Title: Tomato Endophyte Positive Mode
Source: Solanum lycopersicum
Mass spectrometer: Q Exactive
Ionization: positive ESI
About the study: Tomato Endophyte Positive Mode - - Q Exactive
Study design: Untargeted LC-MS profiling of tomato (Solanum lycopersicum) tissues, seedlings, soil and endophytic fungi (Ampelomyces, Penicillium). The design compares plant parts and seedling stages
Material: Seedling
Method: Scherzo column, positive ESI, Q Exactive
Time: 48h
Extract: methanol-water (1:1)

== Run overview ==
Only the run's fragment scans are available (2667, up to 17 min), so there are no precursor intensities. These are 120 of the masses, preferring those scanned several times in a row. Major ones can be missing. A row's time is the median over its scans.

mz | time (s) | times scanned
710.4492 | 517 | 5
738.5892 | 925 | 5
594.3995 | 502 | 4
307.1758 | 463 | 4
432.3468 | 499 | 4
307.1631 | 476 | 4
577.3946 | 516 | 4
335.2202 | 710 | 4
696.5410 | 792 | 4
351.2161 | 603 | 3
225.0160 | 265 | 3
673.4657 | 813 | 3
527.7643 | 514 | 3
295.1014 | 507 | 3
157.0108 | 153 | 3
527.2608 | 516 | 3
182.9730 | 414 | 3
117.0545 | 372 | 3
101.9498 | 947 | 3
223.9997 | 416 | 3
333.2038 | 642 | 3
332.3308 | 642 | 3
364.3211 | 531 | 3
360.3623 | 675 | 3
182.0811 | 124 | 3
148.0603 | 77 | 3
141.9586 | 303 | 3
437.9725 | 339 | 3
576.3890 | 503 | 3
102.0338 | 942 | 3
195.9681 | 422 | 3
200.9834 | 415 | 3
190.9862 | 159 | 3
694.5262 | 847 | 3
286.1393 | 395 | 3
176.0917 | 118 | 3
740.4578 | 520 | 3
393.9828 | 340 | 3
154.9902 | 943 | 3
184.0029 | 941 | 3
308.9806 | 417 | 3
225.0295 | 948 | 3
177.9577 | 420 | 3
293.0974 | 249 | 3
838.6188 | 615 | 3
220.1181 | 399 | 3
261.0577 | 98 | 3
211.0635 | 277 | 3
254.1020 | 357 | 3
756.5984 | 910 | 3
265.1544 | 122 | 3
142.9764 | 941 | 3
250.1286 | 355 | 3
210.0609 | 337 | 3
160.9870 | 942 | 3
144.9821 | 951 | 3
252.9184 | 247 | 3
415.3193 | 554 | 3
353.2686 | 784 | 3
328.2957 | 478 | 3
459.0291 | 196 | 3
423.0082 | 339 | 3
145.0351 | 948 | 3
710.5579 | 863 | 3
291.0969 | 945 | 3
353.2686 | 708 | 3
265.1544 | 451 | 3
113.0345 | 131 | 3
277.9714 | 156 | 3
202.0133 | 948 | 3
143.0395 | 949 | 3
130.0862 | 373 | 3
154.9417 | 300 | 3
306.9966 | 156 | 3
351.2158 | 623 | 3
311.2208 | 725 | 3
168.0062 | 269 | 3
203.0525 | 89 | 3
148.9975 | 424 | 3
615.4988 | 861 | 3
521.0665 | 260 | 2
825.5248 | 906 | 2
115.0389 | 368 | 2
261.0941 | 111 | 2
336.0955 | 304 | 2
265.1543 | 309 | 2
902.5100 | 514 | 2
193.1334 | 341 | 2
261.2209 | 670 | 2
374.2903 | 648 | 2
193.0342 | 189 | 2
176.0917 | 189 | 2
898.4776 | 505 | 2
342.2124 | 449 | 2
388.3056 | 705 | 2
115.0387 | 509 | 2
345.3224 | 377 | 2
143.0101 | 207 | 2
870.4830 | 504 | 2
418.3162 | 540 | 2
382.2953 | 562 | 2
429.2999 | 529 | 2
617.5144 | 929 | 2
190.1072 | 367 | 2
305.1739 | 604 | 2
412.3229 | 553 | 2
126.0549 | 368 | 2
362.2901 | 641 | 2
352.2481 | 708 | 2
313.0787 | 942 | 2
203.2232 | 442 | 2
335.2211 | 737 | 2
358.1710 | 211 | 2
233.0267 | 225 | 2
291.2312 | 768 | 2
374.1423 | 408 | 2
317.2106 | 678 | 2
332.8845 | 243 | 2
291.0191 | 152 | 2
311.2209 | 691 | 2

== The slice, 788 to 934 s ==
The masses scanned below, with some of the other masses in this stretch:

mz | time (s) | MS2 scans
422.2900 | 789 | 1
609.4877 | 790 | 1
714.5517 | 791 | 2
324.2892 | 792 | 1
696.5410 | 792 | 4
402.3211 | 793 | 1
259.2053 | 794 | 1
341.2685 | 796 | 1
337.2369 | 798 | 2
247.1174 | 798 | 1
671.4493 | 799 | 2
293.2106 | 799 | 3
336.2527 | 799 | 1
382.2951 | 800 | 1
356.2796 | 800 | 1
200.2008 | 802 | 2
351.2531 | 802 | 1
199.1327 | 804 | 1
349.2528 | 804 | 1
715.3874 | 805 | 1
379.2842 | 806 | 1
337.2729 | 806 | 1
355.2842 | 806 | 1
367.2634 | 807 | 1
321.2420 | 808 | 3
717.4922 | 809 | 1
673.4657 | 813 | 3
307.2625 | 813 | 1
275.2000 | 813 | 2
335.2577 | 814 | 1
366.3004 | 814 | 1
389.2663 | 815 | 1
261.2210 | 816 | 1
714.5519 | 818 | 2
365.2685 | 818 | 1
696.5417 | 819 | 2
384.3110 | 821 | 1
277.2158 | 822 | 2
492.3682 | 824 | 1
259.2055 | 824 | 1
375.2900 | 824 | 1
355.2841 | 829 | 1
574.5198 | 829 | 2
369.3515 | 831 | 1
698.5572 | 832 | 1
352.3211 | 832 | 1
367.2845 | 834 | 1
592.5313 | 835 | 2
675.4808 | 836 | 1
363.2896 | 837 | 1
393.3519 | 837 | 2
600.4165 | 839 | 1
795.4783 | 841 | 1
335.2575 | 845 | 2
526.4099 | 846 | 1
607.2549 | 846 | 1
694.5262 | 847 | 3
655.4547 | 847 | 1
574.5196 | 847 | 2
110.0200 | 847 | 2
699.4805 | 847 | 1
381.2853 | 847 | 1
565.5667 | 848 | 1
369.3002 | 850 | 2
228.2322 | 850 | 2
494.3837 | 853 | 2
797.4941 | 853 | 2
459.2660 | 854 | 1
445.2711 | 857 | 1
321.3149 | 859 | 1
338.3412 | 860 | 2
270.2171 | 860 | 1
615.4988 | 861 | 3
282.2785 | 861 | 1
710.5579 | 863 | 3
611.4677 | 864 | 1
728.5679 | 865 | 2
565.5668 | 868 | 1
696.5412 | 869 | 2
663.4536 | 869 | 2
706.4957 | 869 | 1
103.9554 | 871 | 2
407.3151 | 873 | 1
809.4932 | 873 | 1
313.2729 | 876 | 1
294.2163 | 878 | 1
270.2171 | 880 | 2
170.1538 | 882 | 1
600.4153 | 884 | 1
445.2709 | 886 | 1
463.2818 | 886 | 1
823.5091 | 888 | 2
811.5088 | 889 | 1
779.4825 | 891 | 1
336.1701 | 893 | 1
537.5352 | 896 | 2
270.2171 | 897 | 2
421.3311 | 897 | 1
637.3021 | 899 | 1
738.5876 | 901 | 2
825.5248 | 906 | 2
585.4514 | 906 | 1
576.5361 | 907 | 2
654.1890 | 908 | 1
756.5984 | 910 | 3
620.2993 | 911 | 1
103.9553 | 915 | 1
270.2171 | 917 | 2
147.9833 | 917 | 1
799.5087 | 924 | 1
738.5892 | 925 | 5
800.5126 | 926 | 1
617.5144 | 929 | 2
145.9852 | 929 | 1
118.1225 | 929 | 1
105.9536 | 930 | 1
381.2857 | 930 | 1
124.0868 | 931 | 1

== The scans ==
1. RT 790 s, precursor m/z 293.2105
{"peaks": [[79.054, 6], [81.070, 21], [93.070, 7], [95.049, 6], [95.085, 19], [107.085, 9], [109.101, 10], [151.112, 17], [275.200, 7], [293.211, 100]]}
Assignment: Ion formula C18H29O3+; adduct and structure open.
Peak assignments:
79.054: C6H7+
81.070: C6H9+
93.070: C7H9+
95.049: C6H7O+
95.085: C7H11+
107.085: C8H11+
109.101: C8H13+
151.112: C10H15O+
275.200: C18H27O2+ (H2O lost)
293.211: C18H29O3+ (precursor)

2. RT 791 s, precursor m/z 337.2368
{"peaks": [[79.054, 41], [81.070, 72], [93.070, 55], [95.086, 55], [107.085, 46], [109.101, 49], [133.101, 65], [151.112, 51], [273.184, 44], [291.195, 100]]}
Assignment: Ion formula C20H33O4+; adduct and structure open.
Peak assignments:
79.054: C6H7+
81.070: C6H9+
93.070: C7H9+
95.086: C7H11+
107.085: C8H11+
109.101: C8H13+
133.101: C10H13+
151.112: C10H15O+
273.184: C18H25O2+
291.195: C18H27O3+ (C2H6O lost)

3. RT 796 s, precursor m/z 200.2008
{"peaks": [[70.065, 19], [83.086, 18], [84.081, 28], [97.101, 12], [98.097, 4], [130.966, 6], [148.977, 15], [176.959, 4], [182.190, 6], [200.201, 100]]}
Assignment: Likely formula C12H25NO ([M+H]+, ion C12H26NO+).
Peak assignments:
70.065: C4H8N+
83.086: C6H11+
84.081: C5H10N+
97.101: C7H13+
98.097: C6H12N+
182.190: C12H24N+ (H2O lost)
200.201: C12H26NO+ (precursor)

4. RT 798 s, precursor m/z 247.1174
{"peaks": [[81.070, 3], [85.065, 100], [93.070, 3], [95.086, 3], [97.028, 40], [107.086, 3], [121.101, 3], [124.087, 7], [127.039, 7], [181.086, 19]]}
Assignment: Ion formula C11H19O6+; adduct and structure open.
Peak assignments:
85.065: C5H9O+
97.028: C5H5O2+
127.039: C6H7O3+
181.086: C10H13O3+

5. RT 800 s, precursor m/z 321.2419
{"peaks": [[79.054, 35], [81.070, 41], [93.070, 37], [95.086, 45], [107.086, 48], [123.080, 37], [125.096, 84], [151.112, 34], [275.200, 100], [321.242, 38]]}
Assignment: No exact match. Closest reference: FA 18:2;O3 ([M+H-2H2O]+ 293.2111), shifted by +28.0313 (+C2H4). Ion formula C20H33O3+. Suggests C2H4 more (chain two carbons longer, or two methyls). The link is tentative.
Peak assignments:
79.054: C6H7+
81.070: C6H9+
93.070: C7H9+
95.086: C7H11+
107.086: C8H11+
123.080: C8H11O+
125.096: C8H13O+
151.112: C10H15O+
275.200: C18H27O2+ (C2H6O lost)
321.242: C20H33O3+ (precursor)

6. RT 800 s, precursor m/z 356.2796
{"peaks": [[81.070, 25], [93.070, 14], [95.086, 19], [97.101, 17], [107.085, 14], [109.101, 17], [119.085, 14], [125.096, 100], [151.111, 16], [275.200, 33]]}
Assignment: Ion formula C20H38NO4+; adduct and structure open.
Peak assignments:
81.070: C6H9+
93.070: C7H9+
95.086: C7H11+
97.101: C7H13+
107.085: C8H11+
109.101: C8H13+
119.085: C9H11+
125.096: C8H13O+
151.111: C10H15O+
275.200: C18H27O2+

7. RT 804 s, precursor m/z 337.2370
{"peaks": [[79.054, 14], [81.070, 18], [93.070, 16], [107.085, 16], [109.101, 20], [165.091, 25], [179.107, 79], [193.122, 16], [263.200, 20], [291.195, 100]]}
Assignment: Ion formula C20H33O4+; adduct and structure open.
Peak assignments:
79.054: C6H7+
81.070: C6H9+
93.070: C7H9+
107.085: C8H11+
109.101: C8H13+
165.091: C10H13O2+
179.107: C11H15O2+
193.122: C12H17O2+
263.200: C17H27O2+ (C3H6O2 lost)
291.195: C18H27O3+ (C2H6O lost)

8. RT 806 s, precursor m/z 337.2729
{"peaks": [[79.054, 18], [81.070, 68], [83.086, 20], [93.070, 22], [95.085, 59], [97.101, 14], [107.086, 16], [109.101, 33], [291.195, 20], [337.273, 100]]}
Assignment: Level 3: related to FA 20:2, with +CO (+27.9949 Da). Ion C21H37O3+, neutral C21H36O3. The link is tentative.
Peak assignments:
79.054: C6H7+
81.070: C6H9+
83.086: C6H11+
93.070: C7H9+
95.085: C7H11+
97.101: C7H13+
107.086: C8H11+
109.101: C8H13+
337.273: C21H37O3+ (precursor)

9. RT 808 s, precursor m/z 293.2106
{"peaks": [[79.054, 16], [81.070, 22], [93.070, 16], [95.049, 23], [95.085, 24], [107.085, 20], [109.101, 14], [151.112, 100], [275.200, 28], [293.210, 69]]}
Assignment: Ion formula C18H29O3+; adduct and structure open.
Peak assignments:
79.054: C6H7+
81.070: C6H9+
93.070: C7H9+
95.049: C6H7O+
95.085: C7H11+
107.085: C8H11+
109.101: C8H13+
151.112: C10H15O+
275.200: C18H27O2+ (H2O lost)
293.210: C18H29O3+ (precursor)

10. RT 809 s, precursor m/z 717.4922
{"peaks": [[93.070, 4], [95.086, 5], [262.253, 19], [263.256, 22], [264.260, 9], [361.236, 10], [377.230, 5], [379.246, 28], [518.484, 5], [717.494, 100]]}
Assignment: Fragments with one fitting formula: 95.086 C7H11+, 93.070 C7H9+. Formula: undetermined. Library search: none.

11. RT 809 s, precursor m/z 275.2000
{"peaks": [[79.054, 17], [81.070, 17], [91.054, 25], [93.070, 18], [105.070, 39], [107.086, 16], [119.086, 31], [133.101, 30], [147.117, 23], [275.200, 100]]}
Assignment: Ion formula C18H27O2+; adduct and structure open. Possibly formed in the source.
Peak assignments:
79.054: C6H7+
81.070: C6H9+
91.054: C7H7+
93.070: C7H9+
105.070: C8H9+
107.086: C8H11+
119.086: C9H11+
133.101: C10H13+
147.117: C11H15+
275.200: C18H27O2+ (precursor)

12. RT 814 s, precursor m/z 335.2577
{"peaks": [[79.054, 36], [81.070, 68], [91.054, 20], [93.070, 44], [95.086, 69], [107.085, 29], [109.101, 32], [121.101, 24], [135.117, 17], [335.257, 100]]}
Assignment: Ion formula C21H35O3+; adduct and structure open.
Peak assignments:
79.054: C6H7+
81.070: C6H9+
91.054: C7H7+
93.070: C7H9+
95.086: C7H11+
107.085: C8H11+
109.101: C8H13+
121.101: C9H13+
135.117: C10H15+
335.257: C21H35O3+ (precursor)

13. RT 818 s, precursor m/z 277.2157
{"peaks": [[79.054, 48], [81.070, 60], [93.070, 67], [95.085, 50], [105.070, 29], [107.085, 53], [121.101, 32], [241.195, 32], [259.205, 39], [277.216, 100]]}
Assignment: Ion formula C18H29O2+; adduct and structure open.
Peak assignments:
79.054: C6H7+
81.070: C6H9+
93.070: C7H9+
95.085: C7H11+
105.070: C8H9+
107.085: C8H11+
121.101: C9H13+
241.195: C18H25+ (2 H2O lost)
259.205: C18H27O+ (H2O lost)
277.216: C18H29O2+ (precursor)

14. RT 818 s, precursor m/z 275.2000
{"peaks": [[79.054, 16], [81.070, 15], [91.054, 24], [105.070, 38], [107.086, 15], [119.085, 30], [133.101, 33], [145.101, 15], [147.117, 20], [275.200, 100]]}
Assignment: Ion formula C18H27O2+; adduct and structure open.
Peak assignments:
79.054: C6H7+
81.070: C6H9+
91.054: C7H7+
105.070: C8H9+
107.086: C8H11+
119.085: C9H11+
133.101: C10H13+
145.101: C11H13+
147.117: C11H15+
275.200: C18H27O2+ (precursor)

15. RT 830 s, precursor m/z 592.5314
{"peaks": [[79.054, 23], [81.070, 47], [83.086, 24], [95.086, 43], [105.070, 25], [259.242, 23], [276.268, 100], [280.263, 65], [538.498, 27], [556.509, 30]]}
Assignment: Best ion formula, uncertain: C37H70NO4+.
Peak assignments:
79.054: C6H7+
81.070: C6H9+
83.086: C6H11+
95.086: C7H11+
105.070: C8H9+
259.242: C19H31+
276.268: C19H34N+
280.263: C18H34NO+
538.498: C37H64NO+ (3 H2O lost)
556.509: C37H66NO2+ (2 H2O lost)

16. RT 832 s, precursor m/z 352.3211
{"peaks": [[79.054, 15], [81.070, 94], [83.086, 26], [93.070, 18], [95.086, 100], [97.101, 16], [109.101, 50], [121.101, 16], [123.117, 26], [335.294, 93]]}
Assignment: Tentatively the lipid FA 22:3 (C22H38O2, [M+NH4]+).
Peak assignments:
79.054: C6H7+
81.070: C6H9+
83.086: C6H11+
93.070: C7H9+
95.086: C7H11+
97.101: C7H13+
109.101: C8H13+
121.101: C9H13+
123.117: C9H15+
335.294: C22H39O2+ (NH3 lost)

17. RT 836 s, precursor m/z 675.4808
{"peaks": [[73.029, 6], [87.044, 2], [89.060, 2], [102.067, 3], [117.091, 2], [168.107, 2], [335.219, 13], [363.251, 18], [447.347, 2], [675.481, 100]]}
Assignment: Likely formula C38H68O8 ([M+Na]+, ion C38H68NaO8+). This scan alone may not settle the call.
Peak assignments:
73.029: C3H5O2+
87.044: C4H7O2+
117.091: C6H13O2+
335.219: C18H32NaO4+
363.251: C20H36NaO4+
447.347: C28H47O4+
675.481: C38H68NaO8+ (precursor)

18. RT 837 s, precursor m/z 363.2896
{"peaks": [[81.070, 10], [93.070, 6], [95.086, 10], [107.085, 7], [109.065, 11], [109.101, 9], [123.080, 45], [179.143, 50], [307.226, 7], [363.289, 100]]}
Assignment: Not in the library, but it fragments like FA 18:3 ethyl ester offset by +56.0262 = +C3H4O. Ion C23H39O3+, neutral C23H38O3. The formula is firmer than the structure.
Peak assignments:
81.070: C6H9+
93.070: C7H9+
95.086: C7H11+
107.085: C8H11+
109.101: C8H13+
123.080: C8H11O+
179.143: C12H19O+
363.289: C23H39O3+ (precursor)

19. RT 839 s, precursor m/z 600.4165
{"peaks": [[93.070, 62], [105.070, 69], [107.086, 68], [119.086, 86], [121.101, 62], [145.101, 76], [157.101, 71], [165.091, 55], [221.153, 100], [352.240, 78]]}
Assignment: Fragments with one fitting formula: 157.101 C12H13+, 145.101 C11H13+, 121.101 C9H13+, 119.086 C9H11+, 107.086 C8H11+, 105.070 C8H9+, 93.070 C7H9+. Tentative formulas, best first: C36H59NO4P+ 0.24. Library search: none.

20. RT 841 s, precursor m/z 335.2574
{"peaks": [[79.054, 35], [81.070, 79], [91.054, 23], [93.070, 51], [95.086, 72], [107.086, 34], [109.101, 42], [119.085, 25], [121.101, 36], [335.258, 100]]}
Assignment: Tentatively the lipid MG 18:3 (C21H36O4, [M+H-H2O]+).
Peak assignments:
79.054: C6H7+
81.070: C6H9+
91.054: C7H7+
93.070: C7H9+
95.086: C7H11+
107.086: C8H11+
109.101: C8H13+
119.085: C9H11+
121.101: C9H13+
335.258: C21H35O3+ (precursor)

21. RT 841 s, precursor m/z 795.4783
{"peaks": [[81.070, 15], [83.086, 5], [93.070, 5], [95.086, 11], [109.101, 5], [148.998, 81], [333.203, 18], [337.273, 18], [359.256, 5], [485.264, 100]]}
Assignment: Fragments with one fitting formula: 95.086 C7H11+, 83.086 C6H11+, 81.070 C6H9+. Formula: undetermined. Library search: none.

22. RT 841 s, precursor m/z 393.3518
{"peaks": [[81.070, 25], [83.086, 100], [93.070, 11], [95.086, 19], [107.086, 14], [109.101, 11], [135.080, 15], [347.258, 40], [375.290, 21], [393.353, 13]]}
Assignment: Best ion formula, uncertain: C29H45+.
Possible structures for C29H48O2 [M+H-2H2O]+ (probability):
CC(CCC(C)C1CCC2C3C(O)C=C4CC(O)CCC4(C)C3CCC12C)C1CC1C, p=0.10
something else, p=0.90
Peak assignments:
81.070: C6H9+
83.086: C6H11+
93.070: C7H9+
95.086: C7H11+
107.086: C8H11+
109.101: C8H13+
393.353: C29H45+ (precursor)

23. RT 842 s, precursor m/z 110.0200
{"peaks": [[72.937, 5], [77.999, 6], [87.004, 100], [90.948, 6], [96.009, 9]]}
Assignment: Likely inorganic or metal-containing ion.

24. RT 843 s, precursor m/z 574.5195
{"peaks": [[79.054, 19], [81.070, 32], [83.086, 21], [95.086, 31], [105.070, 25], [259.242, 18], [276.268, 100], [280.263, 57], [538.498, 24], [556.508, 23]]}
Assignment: Likely the lipid Cer 37:4;O2 (C37H67NO3, [M+H]+).
Peak assignments:
79.054: C6H7+
81.070: C6H9+
83.086: C6H11+
95.086: C7H11+
105.070: C8H9+
259.242: C19H31+
276.268: C19H34N+
280.263: C18H34NO+
538.498: C37H64NO+ (2 H2O lost)
556.508: C37H66NO2+ (H2O lost)

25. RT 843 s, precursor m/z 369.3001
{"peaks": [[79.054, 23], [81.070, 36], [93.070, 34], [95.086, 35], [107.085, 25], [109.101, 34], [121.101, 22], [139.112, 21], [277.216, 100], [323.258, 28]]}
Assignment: Best ion formula, uncertain: C22H41O4+. This scan alone may not settle the call.
Peak assignments:
79.054: C6H7+
81.070: C6H9+
93.070: C7H9+
95.086: C7H11+
107.085: C8H11+
109.101: C8H13+
121.101: C9H13+
139.112: C9H15O+
323.258: C20H35O3+ (C2H6O lost)

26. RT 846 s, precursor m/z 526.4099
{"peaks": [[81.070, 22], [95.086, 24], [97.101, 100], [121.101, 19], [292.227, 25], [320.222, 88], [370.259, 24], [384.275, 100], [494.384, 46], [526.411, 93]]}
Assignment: Best ion formula, uncertain: C30H56NO6+.
Peak assignments:
81.070: C6H9+
95.086: C7H11+
97.101: C7H13+
121.101: C9H13+
292.227: C18H30NO2+
370.259: C20H36NO5+
384.275: C21H38NO5+
494.384: C29H52NO5+ (CH4O lost)
526.411: C30H56NO6+ (precursor)

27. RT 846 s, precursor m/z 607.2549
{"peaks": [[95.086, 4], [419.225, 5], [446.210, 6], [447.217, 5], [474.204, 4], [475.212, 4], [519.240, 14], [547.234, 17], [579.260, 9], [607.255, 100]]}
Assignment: Likely formula C35H34N4O6 ([M+H]+, ion C35H35N4O6+). Likely class: Tetrapyrroles and derivatives.
Peak assignments:
95.086: C7H11+
519.240: C32H31N4O3+ (C3H4O3 lost)
547.234: C33H31N4O4+ (C2H4O2 lost)
579.260: C34H35N4O5+ (CO lost)
607.255: C35H35N4O6+ (precursor)

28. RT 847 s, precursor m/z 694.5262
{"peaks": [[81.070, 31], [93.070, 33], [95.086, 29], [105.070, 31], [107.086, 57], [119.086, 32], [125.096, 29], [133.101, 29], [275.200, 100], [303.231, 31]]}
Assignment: Fragments with one fitting formula: 133.101 C10H13+, 125.096 C8H13O+, 119.086 C9H11+, 107.086 C8H11+, 105.070 C8H9+, 95.086 C7H11+, 93.070 C7H9+, 81.070 C6H9+. Tentative formulas, best first: C40H72NO8+ 0.48. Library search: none.

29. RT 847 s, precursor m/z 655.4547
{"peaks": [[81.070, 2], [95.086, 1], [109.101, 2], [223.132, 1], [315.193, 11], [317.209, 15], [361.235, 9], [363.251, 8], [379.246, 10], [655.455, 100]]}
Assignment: Best ion formula, uncertain: C38H64NaO7+.
Peak assignments:
81.070: C6H9+
95.086: C7H11+
109.101: C8H13+
315.193: C18H28NaO3+
317.209: C18H30NaO3+
361.235: C20H34NaO4+
363.251: C20H36NaO4+
655.455: C38H64NaO7+ (precursor)

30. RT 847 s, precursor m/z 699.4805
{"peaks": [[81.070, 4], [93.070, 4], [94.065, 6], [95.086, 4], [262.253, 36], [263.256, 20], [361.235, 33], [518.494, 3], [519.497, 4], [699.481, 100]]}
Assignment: Fragments with one fitting formula: 95.086 C7H11+, 94.065 C6H8N+, 93.070 C7H9+, 81.070 C6H9+. Formula: undetermined. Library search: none.

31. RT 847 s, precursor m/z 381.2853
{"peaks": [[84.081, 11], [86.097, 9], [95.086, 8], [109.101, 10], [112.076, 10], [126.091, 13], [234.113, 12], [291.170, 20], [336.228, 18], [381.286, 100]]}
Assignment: Losses from the precursor: C2H7N to 336.228. Fragments with one fitting formula: 126.091 C7H12NO+, 112.076 C6H10NO+, 109.101 C8H13+, 95.086 C7H11+, 86.097 C5H12N+, 84.081 C5H10N+. Possible markers: 86.097 (leucine or isoleucine immonium), 84.081 (lysine or pipecolate immonium). Tentative formulas, best first: C20H37N4O3+ 0.21. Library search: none.

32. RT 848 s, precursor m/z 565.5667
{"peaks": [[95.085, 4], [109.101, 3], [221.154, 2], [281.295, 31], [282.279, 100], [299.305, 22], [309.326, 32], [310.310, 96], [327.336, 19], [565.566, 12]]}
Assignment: Likely N-[2-(hexadecanoylamino)ethyl]octadecanamide, CCCCCCCCCCCCCCCCCC(=O)NCCNC(=O)CCCCCCCCCCCCCCC or a close isomer (C36H72N2O2, [M+H]+).
Peak assignments:
95.085: C7H11+
281.295: C18H37N2+
282.279: C18H36NO+
299.305: C18H39N2O+
309.326: C20H41N2+
310.310: C20H40NO+
327.336: C20H43N2O+
565.566: C36H73N2O2+ (precursor)

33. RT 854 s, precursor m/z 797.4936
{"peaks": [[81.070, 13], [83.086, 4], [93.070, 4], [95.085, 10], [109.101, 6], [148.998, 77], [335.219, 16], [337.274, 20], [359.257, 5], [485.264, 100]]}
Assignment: Fragments with one fitting formula: 109.101 C8H13+, 95.085 C7H11+, 81.070 C6H9+. Formula: undetermined. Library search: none.

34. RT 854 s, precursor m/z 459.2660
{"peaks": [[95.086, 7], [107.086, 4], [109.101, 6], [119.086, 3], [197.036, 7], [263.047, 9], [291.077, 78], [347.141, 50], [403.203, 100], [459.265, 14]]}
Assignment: Best ion formula, uncertain: C27H40O4P+.
Peak assignments:
95.086: C7H11+
109.101: C8H13+
197.036: C9H10O3P+
263.047: C13H12O4P+
291.077: C15H16O4P+
347.141: C19H24O4P+
403.203: C23H32O4P+ (C4H8 lost)
459.265: C27H40O4P+ (precursor)

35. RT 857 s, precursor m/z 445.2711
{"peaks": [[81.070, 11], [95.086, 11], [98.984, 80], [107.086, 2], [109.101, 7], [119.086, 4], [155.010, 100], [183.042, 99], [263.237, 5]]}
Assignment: Best ion formula, uncertain: C23H42O6P+. This ion alone may not settle the call.
Peak assignments:
81.070: C6H9+
95.086: C7H11+
98.984: H4O4P+
109.101: C8H13+
155.010: C3H8O5P+
183.042: C5H12O5P+
263.237: C18H31O+

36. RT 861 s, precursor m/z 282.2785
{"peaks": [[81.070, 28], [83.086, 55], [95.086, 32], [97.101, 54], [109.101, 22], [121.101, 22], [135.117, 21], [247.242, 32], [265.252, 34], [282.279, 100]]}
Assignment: Tentatively the lipid FA 18:1 amide (C18H35NO, [M+H]+).
Peak assignments:
81.070: C6H9+
83.086: C6H11+
95.086: C7H11+
97.101: C7H13+
109.101: C8H13+
121.101: C9H13+
135.117: C10H15+
247.242: C18H31+ (H2O + NH3 lost)
265.252: C18H33O+ (NH3 lost)
282.279: C18H36NO+ (precursor)

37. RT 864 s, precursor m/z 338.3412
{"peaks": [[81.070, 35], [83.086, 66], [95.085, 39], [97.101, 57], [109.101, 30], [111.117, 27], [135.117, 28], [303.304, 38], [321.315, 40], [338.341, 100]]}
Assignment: Likely formula C22H43NO ([M+H]+, ion C22H44NO+).
Peak assignments:
81.070: C6H9+
83.086: C6H11+
95.085: C7H11+
97.101: C7H13+
109.101: C8H13+
111.117: C8H15+
135.117: C10H15+
303.304: C22H39+ (H2O + NH3 lost)
321.315: C22H41O+ (NH3 lost)
338.341: C22H44NO+ (precursor)

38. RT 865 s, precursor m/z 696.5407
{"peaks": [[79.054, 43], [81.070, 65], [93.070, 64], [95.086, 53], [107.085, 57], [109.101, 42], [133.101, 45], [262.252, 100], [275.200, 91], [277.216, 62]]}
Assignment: Tentatively the lipid HexCer 34:2;O3 (C40H75NO9, [M+H-H2O]+). This scan alone may not settle the call.
Peak assignments:
79.054: C6H7+
81.070: C6H9+
93.070: C7H9+
95.086: C7H11+
107.085: C8H11+
109.101: C8H13+
133.101: C10H13+
262.252: C18H32N+
275.200: C18H27O2+
277.216: C18H29O2+

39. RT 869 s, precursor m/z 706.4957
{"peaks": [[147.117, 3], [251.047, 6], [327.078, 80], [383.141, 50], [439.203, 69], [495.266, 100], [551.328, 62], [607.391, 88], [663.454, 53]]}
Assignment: Tentative formulas, best first: C44H69NO4P+ 0.08. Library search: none.

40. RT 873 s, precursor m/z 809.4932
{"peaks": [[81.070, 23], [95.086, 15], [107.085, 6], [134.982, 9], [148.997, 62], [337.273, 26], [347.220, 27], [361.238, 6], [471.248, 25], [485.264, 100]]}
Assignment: Fragments with one fitting formula: 107.085 C8H11+, 95.086 C7H11+, 81.070 C6H9+. Formula: undetermined. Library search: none.

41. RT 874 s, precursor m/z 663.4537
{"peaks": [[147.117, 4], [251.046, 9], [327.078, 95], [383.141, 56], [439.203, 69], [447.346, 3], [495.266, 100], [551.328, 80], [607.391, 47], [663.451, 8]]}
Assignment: Losses from the precursor: C4H8 to 607.391. Tentative formulas, best first: C42H64O4P+ 0.60. Top candidate: [M+H]+ of C42H63O4P. Assuming C42H64O4P+: peaks explained: 607.391 C38H56O4P+, 551.328 C34H48O4P+, 495.266 C30H40O4P+, 439.203 C26H32O4P+, 383.141 C22H24O4P+, 327.078 C18H16O4P+, 251.046 C12H12O4P+, 147.117 C11H15+. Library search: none.

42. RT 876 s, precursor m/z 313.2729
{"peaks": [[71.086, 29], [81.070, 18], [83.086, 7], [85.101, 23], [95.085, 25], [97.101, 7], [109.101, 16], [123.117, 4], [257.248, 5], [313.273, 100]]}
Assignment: Likely the lipid MG 16:0 (C19H38O4, [M+H-H2O]+).
Peak assignments:
71.086: C5H11+
81.070: C6H9+
83.086: C6H11+
85.101: C6H13+
95.085: C7H11+
97.101: C7H13+
109.101: C8H13+
123.117: C9H15+
257.248: C16H33O2+ (C3H4O lost)
313.273: C19H37O3+ (precursor)

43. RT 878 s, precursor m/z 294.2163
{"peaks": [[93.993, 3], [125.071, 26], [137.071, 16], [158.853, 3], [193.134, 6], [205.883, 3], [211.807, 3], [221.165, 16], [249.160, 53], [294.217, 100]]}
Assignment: Losses from the precursor: C2H7N to 249.160. Fragments with one fitting formula: 137.071 C7H9N2O+, 125.071 C6H9N2O+. Tentative formulas, best first: C16H28N3O2+ 0.43. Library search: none.

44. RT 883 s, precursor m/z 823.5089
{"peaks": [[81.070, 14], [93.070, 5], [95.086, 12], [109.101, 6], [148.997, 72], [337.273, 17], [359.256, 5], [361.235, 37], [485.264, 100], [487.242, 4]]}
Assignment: Fragments with one fitting formula: 109.101 C8H13+, 95.086 C7H11+, 81.070 C6H9+. Formula: undetermined. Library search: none.

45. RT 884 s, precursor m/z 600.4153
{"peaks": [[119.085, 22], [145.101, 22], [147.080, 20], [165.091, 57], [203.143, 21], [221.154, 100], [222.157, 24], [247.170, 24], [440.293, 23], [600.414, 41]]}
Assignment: Fragments with one fitting formula: 145.101 C11H13+, 119.085 C9H11+. Formula: undetermined. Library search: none.

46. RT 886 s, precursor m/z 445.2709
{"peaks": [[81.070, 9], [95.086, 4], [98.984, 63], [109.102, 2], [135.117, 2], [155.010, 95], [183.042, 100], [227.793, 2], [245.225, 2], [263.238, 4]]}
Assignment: Ion formula C23H42O6P+; adduct and structure open. This ion alone may not settle the call.
Peak assignments:
81.070: C6H9+
95.086: C7H11+
98.984: H4O4P+
155.010: C3H8O5P+
183.042: C5H12O5P+
263.238: C18H31O+

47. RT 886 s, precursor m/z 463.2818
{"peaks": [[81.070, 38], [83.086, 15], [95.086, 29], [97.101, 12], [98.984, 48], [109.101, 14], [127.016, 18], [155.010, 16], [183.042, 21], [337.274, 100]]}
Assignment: Tentatively CCCCCC=CCC=CCCCCCCCC(=O)OCC(O)COP(=O)(O)OCC or a related isomer (C23H43O7P, [M+H]+). Likely class: Glycerophospholipids.
Possible structures for C23H43O7P [M+H]+ (probability):
CCCCCC=CCC=CCCCCCCCC(=O)OCC(O)COP(=O)(O)OCC, p=0.35
CCCCCC=CCC=CCCCCCCCC(=O)OC(CO)COP(=O)(O)OCC (in silico), p=0.03
something else, p=0.62
Peak assignments:
81.070: C6H9+
83.086: C6H11+
95.086: C7H11+
97.101: C7H13+
98.984: H4O4P+
109.101: C8H13+
127.016: C2H8O4P+
155.010: C3H8O5P+
183.042: C5H12O5P+
337.274: C21H37O3+

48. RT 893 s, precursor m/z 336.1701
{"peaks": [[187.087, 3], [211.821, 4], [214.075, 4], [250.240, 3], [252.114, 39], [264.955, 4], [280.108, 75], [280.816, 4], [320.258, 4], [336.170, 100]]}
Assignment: Ion formula C20H22N3O2+; adduct and structure open.
Possible structures for C20H21N3O2 [M+H]+ (probability):
3-butoxy-1-methyl-5-(4-phenylpyrimidin-2-yl)pyridin-2-one, CCCCOc1cc(-c2nccc(-c3ccccc3)n2)cn(C)c1=O, p=0.15
something else, p=0.85
Peak assignments:
187.087: C11H11N2O+
252.114: C15H14N3O+ (C5H8O lost)
280.108: C16H14N3O2+ (C4H8 lost)
336.170: C20H22N3O2+ (precursor)

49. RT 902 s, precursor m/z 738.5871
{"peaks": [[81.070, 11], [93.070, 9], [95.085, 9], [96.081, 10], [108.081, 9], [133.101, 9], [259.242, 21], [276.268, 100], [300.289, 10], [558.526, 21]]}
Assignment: Likely formula C43H79NO8 ([M+H]+, ion C43H80NO8+).
Peak assignments:
81.070: C6H9+
93.070: C7H9+
95.085: C7H11+
96.081: C6H10N+
108.081: C7H10N+
133.101: C10H13+
259.242: C19H31+
276.268: C19H34N+
300.289: C18H38NO2+
558.526: C37H68NO2+

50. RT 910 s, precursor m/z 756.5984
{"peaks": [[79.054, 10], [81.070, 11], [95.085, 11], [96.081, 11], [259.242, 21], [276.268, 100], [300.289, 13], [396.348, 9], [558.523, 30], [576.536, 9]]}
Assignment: Likely formula C43H81NO9 ([M+H]+, ion C43H82NO9+). Likely class: Sphingolipids.
Peak assignments:
79.054: C6H7+
81.070: C6H9+
95.085: C7H11+
96.081: C6H10N+
259.242: C19H31+
276.268: C19H34N+
300.289: C18H38NO2+
396.348: C24H46NO3+
558.523: C37H68NO2+
576.536: C37H70NO3+

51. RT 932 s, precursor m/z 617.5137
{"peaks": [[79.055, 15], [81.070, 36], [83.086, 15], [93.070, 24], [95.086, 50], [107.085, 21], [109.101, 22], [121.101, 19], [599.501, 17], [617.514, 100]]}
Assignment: Best ion formula, uncertain: C39H69O5+.
Peak assignments:
79.055: C6H7+
81.070: C6H9+
83.086: C6H11+
93.070: C7H9+
95.086: C7H11+
107.085: C8H11+
109.101: C8H13+
121.101: C9H13+
599.501: C39H67O4+ (H2O lost)
617.514: C39H69O5+ (precursor)

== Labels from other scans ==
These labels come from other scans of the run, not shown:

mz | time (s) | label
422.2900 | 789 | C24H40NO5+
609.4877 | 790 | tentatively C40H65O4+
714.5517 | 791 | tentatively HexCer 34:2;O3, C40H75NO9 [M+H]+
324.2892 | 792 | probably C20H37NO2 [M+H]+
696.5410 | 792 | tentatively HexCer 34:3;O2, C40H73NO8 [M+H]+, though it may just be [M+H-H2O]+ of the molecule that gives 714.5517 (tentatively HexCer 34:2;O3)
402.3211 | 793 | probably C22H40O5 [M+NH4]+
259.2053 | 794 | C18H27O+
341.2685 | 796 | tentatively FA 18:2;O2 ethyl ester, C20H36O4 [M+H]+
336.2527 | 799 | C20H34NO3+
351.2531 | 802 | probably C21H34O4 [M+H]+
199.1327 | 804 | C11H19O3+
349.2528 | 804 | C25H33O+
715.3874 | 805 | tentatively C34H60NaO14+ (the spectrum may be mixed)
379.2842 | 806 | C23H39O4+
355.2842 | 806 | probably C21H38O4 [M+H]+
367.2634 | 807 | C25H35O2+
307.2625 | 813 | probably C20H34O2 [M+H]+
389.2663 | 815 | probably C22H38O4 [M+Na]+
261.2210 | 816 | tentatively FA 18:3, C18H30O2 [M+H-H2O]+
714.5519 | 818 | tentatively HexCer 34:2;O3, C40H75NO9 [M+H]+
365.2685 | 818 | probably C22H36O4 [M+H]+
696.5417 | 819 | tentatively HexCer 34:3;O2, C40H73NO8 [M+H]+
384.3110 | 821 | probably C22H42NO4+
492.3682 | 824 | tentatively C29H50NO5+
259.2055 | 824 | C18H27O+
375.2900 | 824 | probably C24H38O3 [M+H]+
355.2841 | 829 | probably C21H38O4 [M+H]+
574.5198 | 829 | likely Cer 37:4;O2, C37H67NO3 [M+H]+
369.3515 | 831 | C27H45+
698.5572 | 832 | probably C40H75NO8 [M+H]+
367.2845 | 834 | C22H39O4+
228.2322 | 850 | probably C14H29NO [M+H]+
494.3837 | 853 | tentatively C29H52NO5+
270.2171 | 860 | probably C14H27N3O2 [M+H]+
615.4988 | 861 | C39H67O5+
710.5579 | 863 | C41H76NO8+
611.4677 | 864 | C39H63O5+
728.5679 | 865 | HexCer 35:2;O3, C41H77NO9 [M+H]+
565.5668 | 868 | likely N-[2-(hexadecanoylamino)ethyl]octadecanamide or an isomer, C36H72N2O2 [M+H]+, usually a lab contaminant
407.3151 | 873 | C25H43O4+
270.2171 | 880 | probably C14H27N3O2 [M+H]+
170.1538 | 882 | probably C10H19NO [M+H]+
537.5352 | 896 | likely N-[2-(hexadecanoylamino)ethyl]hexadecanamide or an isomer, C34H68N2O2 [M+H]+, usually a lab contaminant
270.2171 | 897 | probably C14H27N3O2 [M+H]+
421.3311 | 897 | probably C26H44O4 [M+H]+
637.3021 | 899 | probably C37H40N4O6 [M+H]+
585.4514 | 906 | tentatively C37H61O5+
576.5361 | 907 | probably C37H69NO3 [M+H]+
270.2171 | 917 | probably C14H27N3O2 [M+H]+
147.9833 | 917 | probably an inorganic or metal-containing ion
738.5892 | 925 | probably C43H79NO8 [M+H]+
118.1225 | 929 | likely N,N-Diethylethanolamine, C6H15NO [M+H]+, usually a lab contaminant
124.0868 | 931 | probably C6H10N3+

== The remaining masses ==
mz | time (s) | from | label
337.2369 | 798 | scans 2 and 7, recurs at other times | C20H33O4+ (perhaps background, or a peak's tail)
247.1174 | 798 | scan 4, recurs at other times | C11H19O6+ (perhaps background, or a peak's tail)
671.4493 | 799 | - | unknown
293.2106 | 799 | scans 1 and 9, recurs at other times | C18H29O3+ (perhaps background, or a peak's tail)
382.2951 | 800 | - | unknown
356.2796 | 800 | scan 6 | C20H38NO4+
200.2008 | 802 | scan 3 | probably C12H25NO [M+H]+
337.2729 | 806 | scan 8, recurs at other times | C21H37O3+ (perhaps background, or a peak's tail)
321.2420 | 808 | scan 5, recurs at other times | C20H33O3+ (perhaps background, or a peak's tail)
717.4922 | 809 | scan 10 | unknown
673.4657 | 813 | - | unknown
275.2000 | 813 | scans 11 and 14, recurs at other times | C18H27O2+ (perhaps background, or a peak's tail)
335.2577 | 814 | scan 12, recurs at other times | C21H35O3+ (perhaps background, or a peak's tail)
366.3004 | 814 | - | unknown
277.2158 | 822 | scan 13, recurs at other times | C18H29O2+ (perhaps background, or a peak's tail)
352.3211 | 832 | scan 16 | tentatively FA 22:3, C22H38O2 [M+NH4]+
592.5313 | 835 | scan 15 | tentatively C37H70NO4+
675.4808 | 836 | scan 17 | probably C38H68O8 [M+Na]+
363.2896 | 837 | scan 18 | C23H39O3+
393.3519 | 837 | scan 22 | tentatively C29H45+
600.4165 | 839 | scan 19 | unknown
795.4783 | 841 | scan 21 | unknown
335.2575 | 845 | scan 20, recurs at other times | tentatively MG 18:3, C21H36O4 [M+H-H2O]+ (perhaps background, or a peak's tail)
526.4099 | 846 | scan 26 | tentatively C30H56NO6+
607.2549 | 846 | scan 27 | probably C35H34N4O6 [M+H]+
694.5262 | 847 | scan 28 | unknown
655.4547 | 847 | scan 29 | tentatively C38H64NaO7+
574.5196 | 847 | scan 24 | likely Cer 37:4;O2, C37H67NO3 [M+H]+
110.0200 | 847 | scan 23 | probably an inorganic or metal-containing ion
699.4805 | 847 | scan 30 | unknown
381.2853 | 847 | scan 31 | unknown
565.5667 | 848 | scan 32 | likely N-[2-(hexadecanoylamino)ethyl]octadecanamide or an isomer, C36H72N2O2 [M+H]+, usually a lab contaminant
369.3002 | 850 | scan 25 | tentatively C22H41O4+
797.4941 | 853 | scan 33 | unknown
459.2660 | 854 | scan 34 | tentatively C27H40O4P+
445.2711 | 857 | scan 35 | tentatively C23H42O6P+
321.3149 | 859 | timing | probably [M+H-NH3]+ of the molecule that gives 338.3412 (C22H43NO)
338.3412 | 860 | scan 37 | probably C22H43NO [M+H]+
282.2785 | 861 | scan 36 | tentatively FA 18:1 amide, C18H35NO [M+H]+, usually a lab contaminant
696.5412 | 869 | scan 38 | tentatively HexCer 34:2;O3, C40H75NO9 [M+H-H2O]+
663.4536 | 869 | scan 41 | unknown
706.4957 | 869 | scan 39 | unknown
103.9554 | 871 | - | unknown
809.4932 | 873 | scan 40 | unknown
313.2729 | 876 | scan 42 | likely MG 16:0, C19H38O4 [M+H-H2O]+
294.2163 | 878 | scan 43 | unknown
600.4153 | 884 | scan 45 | unknown
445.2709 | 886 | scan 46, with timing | probably [M+H-H2O]+ of the molecule that gives 463.2818 (tentatively CCCCCC=CCC=CCCCCCCCC(=O)OCC(O)COP(=O)(O)OCC or an isomer)
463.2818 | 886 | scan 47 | tentatively CCCCCC=CCC=CCCCCCCCC(=O)OCC(O)COP(=O)(O)OCC or an isomer, C23H43O7P [M+H]+
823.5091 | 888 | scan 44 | unknown
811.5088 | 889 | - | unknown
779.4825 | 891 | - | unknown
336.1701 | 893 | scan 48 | C20H22N3O2+
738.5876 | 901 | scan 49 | probably C43H79NO8 [M+H]+
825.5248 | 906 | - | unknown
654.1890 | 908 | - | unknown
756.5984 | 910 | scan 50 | probably C43H81NO9 [M+H]+
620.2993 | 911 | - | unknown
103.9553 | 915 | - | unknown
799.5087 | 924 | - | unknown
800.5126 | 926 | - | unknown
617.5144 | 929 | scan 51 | tentatively C39H69O5+
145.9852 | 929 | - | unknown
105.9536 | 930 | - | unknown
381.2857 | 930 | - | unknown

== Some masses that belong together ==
- At 860 s, 2 masses probably come from one molecule, C22H43NO: 338.3412 [M+H]+ and 321.3149 [M+H-NH3]+.
- At 886 s, 2 masses probably come from one molecule, tentatively CCCCCC=CCC=CCCCCCCCC(=O)OCC(O)COP(=O)(O)OCC or an isomer (C23H43O7P): 463.2818 [M+H]+ and 445.2709 [M+H-H2O]+.